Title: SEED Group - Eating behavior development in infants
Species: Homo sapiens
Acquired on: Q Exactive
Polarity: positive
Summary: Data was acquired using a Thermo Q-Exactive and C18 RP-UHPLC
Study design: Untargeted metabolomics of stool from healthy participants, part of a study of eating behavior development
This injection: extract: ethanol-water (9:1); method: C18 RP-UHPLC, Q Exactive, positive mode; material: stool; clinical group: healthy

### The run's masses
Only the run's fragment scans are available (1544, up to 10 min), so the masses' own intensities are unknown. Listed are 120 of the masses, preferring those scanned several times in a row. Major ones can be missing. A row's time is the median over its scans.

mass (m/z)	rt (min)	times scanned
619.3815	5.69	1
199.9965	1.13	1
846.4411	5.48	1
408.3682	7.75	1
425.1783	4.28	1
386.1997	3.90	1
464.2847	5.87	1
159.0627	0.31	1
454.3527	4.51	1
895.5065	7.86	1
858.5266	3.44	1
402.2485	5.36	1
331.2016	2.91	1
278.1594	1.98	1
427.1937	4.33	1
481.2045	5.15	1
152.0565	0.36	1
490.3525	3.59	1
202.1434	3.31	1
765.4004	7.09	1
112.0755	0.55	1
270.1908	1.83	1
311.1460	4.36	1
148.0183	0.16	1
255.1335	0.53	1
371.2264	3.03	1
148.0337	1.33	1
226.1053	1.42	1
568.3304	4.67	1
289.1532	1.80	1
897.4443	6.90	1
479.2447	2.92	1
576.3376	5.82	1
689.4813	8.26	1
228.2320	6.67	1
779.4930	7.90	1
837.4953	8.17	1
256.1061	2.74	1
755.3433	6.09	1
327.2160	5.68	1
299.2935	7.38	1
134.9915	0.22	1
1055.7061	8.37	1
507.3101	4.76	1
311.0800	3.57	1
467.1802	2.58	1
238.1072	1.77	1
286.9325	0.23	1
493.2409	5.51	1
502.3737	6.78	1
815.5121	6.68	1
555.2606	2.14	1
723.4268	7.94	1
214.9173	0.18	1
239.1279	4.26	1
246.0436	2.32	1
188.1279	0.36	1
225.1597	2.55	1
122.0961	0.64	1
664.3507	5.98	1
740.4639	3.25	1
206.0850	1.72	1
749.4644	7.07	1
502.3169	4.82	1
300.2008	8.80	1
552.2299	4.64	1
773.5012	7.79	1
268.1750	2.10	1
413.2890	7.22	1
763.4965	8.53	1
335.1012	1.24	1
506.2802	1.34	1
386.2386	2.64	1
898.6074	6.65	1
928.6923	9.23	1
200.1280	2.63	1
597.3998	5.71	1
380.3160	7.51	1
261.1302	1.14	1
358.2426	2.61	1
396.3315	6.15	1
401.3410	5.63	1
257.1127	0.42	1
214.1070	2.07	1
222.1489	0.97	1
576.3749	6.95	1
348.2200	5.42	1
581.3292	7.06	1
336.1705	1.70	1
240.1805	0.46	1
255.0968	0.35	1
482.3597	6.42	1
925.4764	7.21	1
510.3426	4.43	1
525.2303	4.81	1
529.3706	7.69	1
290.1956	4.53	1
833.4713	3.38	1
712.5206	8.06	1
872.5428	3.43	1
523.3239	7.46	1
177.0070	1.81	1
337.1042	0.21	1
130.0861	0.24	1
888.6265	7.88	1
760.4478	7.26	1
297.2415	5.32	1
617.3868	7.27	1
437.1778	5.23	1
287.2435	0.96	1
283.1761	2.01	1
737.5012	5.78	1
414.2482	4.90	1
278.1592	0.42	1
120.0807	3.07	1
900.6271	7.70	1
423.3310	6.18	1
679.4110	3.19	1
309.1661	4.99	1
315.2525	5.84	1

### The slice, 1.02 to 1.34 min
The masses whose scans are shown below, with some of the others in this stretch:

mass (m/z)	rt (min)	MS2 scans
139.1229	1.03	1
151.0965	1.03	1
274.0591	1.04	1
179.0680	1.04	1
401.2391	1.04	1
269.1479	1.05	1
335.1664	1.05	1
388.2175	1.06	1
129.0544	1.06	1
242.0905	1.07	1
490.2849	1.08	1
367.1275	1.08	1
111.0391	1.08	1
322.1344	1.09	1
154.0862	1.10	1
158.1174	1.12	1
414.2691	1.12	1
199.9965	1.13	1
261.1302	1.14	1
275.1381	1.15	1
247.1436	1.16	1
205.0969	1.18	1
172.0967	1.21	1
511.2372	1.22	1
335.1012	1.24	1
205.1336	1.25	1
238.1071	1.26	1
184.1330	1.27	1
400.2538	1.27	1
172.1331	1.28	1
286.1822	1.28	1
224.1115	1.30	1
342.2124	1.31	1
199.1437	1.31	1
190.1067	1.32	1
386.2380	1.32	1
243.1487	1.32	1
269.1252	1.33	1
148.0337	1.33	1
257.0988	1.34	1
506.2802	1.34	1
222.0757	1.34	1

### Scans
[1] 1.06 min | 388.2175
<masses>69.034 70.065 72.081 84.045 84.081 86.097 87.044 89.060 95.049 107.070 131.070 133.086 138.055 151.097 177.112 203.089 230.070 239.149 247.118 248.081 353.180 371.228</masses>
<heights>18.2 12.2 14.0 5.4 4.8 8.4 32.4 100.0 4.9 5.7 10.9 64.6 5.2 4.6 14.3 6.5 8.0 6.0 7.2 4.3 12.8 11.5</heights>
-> Tentative composition C16H30N5O6+. This ion alone may not settle the call.

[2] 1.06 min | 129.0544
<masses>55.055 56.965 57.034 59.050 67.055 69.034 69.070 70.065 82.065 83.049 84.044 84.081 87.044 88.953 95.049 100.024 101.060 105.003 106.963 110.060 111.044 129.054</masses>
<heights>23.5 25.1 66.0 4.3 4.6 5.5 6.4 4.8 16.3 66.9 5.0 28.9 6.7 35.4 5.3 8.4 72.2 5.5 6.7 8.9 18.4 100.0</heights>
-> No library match. Formula: undetermined. Neutral losses: H2O to 111.044, CO to 101.060, CH2O2 to 83.049, C2H2O3 to 55.055. Fragments with one fitting formula: 111.044 C6H7O2+, 101.060 C5H9O2+, 83.049 C5H7O+, 57.034 C3H5O+, 55.055 C4H7+.

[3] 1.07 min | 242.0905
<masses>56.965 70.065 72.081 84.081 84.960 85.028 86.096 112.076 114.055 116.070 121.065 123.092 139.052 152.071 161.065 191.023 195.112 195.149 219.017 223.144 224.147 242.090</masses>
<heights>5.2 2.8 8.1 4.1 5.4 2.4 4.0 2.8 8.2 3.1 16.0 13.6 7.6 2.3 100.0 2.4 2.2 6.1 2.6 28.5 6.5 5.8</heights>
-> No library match. Formula: undetermined. Fragments with one fitting formula: 123.092 C7H11N2+, 121.065 C8H9O+, 114.055 C5H8NO2+, 72.081 C4H10N+.

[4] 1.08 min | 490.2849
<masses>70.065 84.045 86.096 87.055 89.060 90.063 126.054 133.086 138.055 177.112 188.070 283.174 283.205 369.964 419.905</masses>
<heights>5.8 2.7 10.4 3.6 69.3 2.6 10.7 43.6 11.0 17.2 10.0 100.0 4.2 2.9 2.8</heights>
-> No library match. Tentative formulas, best first: C20H44NO12+, score 0.61. Fragments with one fitting formula: 89.060 C4H9O2+, 86.096 C5H12N+, 70.065 C4H8N+. Commonly read as 89.060 (polyethylene glycol unit), though other structures fit.

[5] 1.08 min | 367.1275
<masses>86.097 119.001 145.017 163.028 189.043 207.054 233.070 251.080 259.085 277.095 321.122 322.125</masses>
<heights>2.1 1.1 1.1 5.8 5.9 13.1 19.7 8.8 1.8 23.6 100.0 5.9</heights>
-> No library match. Tentative formulas, best first: C12H23N4O7S+, score 0.25. Neutral losses: CH2O2 to 321.122.

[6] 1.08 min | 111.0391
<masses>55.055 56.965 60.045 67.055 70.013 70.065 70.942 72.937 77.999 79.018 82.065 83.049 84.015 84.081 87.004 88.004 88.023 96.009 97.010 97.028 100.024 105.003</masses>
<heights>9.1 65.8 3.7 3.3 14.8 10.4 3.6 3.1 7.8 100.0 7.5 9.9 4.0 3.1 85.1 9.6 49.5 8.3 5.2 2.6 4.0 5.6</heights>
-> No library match. Formula: undetermined.

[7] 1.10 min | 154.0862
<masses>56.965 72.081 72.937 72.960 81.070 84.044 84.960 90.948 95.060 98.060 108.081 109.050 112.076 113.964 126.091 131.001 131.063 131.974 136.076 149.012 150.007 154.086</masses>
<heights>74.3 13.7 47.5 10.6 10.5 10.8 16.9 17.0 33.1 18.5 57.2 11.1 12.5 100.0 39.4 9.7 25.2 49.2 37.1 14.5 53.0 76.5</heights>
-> Ion formula C8H12NO2+; adduct and structure open. This scan alone may not settle the call. Some main peaks are unassigned, so the spectrum may be mixed.

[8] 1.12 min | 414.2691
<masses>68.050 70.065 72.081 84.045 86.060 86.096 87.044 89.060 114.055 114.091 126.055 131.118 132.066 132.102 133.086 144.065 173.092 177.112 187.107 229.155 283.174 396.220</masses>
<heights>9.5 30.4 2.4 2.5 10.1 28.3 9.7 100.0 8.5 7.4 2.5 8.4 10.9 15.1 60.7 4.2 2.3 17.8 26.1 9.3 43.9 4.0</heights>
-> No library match. Tentative formulas, best first: C18H40NO9+, score 0.57. Fragments with one fitting formula: 132.102 C6H14NO2+, 132.066 C5H10NO3+, 89.060 C4H9O2+, 86.096 C5H12N+, 70.065 C4H8N+. Commonly read as 89.060 (polyethylene glycol unit), 86.096 (leucine or isoleucine immonium), 70.065 (proline immonium), though other structures fit.

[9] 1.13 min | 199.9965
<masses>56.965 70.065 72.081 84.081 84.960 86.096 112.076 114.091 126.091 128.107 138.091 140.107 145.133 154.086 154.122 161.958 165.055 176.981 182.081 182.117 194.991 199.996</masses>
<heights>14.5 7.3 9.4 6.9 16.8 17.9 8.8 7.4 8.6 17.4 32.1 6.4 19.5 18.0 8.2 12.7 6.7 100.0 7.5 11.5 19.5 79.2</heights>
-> Probably not a sample metabolite as such: iron adduct ion, FeC2H9N4O2Na+.

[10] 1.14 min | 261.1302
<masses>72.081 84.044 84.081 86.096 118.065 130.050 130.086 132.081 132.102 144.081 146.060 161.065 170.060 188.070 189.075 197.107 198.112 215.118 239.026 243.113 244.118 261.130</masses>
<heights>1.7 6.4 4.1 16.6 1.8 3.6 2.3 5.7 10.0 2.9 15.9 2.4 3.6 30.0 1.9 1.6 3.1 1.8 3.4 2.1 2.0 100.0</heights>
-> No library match. Formula: undetermined. Fragments with one fitting formula: 132.102 C6H14NO2+, 132.081 C9H10N+, 118.065 C8H8N+, 86.096 C5H12N+, 84.044 C4H6NO+. Commonly read as 86.096 (leucine or isoleucine immonium), 84.044 (glutamate or glutamine fragment), though other structures fit.

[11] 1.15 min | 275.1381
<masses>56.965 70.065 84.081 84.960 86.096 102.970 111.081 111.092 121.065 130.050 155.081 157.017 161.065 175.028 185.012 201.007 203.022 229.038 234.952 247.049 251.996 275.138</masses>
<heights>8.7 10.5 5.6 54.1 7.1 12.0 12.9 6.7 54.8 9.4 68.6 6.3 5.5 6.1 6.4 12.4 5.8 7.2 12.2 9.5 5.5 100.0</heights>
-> Likely formula C15H18N2O3 ([M+H]+, ion C15H19N2O3+). This scan alone may not settle the call.

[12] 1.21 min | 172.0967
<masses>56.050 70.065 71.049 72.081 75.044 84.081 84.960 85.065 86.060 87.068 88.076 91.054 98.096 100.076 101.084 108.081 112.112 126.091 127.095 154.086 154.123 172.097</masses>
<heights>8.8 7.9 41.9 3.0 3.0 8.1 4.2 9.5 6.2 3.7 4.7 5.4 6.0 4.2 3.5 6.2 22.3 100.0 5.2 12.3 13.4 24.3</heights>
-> Likely formula C8H13NO3 ([M+H]+, ion C8H14NO3+).

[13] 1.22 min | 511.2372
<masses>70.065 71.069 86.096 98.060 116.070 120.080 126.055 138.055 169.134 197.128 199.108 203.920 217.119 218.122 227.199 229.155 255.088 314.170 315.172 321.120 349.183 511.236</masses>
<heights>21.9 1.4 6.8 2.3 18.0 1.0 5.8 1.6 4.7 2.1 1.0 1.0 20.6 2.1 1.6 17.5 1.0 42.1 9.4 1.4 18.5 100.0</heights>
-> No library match. Formula: undetermined. Neutral losses: C6H10O5 to 349.183. Fragments with one fitting formula: 169.134 C9H17N2O+, 126.055 C6H8NO2+, 116.070 C5H10NO2+, 86.096 C5H12N+, 70.065 C4H8N+. Commonly read as 86.096 (leucine or isoleucine immonium), 70.065 (proline immonium), though other structures fit.

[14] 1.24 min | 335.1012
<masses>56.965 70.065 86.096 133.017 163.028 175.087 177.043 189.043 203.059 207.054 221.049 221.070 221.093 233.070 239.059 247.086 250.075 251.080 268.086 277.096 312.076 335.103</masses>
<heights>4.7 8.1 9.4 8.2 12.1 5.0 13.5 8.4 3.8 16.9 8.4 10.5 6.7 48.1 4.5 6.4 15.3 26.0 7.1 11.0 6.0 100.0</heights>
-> Likely metal adduct ion.

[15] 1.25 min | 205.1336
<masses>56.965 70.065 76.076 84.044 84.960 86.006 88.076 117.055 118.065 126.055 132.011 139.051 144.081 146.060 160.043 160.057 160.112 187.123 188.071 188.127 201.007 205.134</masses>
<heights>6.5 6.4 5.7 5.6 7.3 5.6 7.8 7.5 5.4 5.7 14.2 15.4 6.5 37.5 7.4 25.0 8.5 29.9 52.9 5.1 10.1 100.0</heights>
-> Ion formula C12H17N2O+; adduct and structure open.

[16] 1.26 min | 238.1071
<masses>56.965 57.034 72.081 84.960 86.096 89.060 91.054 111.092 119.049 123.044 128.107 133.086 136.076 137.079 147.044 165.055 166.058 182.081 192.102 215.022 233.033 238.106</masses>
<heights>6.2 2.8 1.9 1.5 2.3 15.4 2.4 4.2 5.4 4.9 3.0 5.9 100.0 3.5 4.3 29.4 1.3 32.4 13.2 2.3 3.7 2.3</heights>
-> C12H15NO4, [M+H]+, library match (level 2). SMILES CCC(=O)NC(Cc1ccc(O)cc1)C(=O)O

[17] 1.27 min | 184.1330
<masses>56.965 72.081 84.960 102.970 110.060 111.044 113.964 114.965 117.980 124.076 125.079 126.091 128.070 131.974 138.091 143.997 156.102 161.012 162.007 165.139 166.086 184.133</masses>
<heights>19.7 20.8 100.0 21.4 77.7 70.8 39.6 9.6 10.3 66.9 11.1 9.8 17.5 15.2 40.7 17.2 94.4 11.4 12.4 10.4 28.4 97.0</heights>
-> Ion formula C10H18NO2+; adduct and structure open.

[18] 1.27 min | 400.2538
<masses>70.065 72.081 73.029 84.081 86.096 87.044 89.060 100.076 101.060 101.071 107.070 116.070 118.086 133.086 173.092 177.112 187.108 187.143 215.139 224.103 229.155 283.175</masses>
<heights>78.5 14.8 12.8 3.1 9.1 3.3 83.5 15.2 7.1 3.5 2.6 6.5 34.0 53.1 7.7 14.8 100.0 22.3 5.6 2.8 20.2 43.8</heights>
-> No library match. Formula: undetermined. Fragments with one fitting formula: 118.086 C5H12NO2+, 100.076 C5H10NO+, 89.060 C4H9O2+, 72.081 C4H10N+, 70.065 C4H8N+. Commonly read as 89.060 (polyethylene glycol unit), 70.065 (proline immonium), though other structures fit.

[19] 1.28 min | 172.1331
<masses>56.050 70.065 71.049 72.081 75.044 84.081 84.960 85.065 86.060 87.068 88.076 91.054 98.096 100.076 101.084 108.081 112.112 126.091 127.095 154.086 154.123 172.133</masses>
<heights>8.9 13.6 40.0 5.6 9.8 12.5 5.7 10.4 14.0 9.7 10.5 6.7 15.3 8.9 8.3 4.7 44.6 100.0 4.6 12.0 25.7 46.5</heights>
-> Ion formula C9H18NO2+; adduct and structure open.

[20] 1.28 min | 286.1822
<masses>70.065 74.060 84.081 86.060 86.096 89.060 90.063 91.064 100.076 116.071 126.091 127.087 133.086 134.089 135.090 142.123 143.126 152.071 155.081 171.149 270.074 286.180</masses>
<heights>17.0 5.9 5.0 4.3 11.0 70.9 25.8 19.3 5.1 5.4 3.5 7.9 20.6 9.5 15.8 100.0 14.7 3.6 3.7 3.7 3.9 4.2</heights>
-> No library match. Formula: undetermined. Fragments with one fitting formula: 142.123 C8H16NO+, 89.060 C4H9O2+, 86.096 C5H12N+, 74.060 C3H8NO+, 70.065 C4H8N+. Commonly read as 89.060 (polyethylene glycol unit), 70.065 (proline immonium), though other structures fit.

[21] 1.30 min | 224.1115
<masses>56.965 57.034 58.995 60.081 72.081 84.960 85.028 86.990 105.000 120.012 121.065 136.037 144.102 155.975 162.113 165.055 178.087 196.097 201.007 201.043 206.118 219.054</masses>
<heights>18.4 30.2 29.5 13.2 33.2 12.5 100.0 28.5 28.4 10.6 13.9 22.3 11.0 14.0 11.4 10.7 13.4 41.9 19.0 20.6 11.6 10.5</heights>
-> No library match. Formula: undetermined. Fragments with one fitting formula: 162.113 C7H16NO3+, 121.065 C8H9O+, 72.081 C4H10N+, 60.081 C3H10N+, 57.034 C3H5O+.

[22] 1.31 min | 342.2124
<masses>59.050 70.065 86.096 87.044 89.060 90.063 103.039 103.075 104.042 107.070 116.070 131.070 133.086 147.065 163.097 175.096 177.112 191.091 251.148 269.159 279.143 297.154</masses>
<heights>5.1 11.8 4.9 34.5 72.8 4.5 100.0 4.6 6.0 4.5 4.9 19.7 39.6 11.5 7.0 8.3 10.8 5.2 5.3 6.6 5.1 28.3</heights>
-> Tentatively CCOC(=O)COCCOCCOCCOCCOCCO or a related isomer (C14H28O8, [M+NH4]+).
Possible structures for C14H28O8 [M+NH4]+ (probability):
CCOC(=O)COCCOCCOCCOCCOCCO: 42%
something else: 58%

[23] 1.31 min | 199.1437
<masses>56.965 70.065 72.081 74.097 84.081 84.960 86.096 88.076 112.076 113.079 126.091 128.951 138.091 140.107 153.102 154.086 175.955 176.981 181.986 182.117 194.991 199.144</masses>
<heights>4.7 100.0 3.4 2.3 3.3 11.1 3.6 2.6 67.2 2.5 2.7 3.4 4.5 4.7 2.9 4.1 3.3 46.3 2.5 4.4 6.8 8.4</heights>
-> Likely formula C10H18N2O2 ([M+H]+, ion C10H19N2O2+).

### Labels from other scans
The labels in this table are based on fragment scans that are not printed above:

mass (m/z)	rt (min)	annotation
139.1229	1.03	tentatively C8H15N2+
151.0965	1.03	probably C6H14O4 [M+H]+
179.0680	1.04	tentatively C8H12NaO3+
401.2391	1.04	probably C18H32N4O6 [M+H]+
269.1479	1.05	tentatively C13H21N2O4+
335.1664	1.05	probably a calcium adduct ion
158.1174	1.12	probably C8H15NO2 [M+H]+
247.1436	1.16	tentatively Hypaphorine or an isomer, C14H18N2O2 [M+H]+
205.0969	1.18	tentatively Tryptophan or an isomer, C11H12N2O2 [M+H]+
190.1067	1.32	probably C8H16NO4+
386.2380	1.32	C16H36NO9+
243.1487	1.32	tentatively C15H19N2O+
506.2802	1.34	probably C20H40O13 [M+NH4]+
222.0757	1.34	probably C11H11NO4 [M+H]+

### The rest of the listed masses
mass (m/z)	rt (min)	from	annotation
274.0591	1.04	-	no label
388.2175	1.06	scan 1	tentatively C16H30N5O6+
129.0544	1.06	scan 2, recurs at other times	no label (perhaps background, or a peak's tail)
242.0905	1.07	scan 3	no label
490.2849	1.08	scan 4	no label
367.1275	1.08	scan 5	no label
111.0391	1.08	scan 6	no label
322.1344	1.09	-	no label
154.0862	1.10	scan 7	probably C8H12NO2+ (the spectrum may be mixed)
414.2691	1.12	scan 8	no label
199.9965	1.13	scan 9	probably an iron adduct ion
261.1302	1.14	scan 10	no label
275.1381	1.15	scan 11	probably C15H18N2O3 [M+H]+
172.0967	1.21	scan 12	probably C8H13NO3 [M+H]+
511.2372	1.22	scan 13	no label
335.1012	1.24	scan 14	probably a metal adduct ion
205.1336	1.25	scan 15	probably C12H17N2O+
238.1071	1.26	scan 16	putatively CCC(=O)NC(Cc1ccc(O)cc1)C(=O)O, C12H15NO4 [M+H]+
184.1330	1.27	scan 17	C10H18NO2+
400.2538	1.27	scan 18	no label
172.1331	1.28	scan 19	C9H18NO2+
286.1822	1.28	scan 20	no label
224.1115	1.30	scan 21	no label
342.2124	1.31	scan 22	tentatively CCOC(=O)COCCOCCOCCOCCOCCO or an isomer, C14H28O8 [M+NH4]+, usually a lab contaminant
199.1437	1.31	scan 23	probably C10H18N2O2 [M+H]+
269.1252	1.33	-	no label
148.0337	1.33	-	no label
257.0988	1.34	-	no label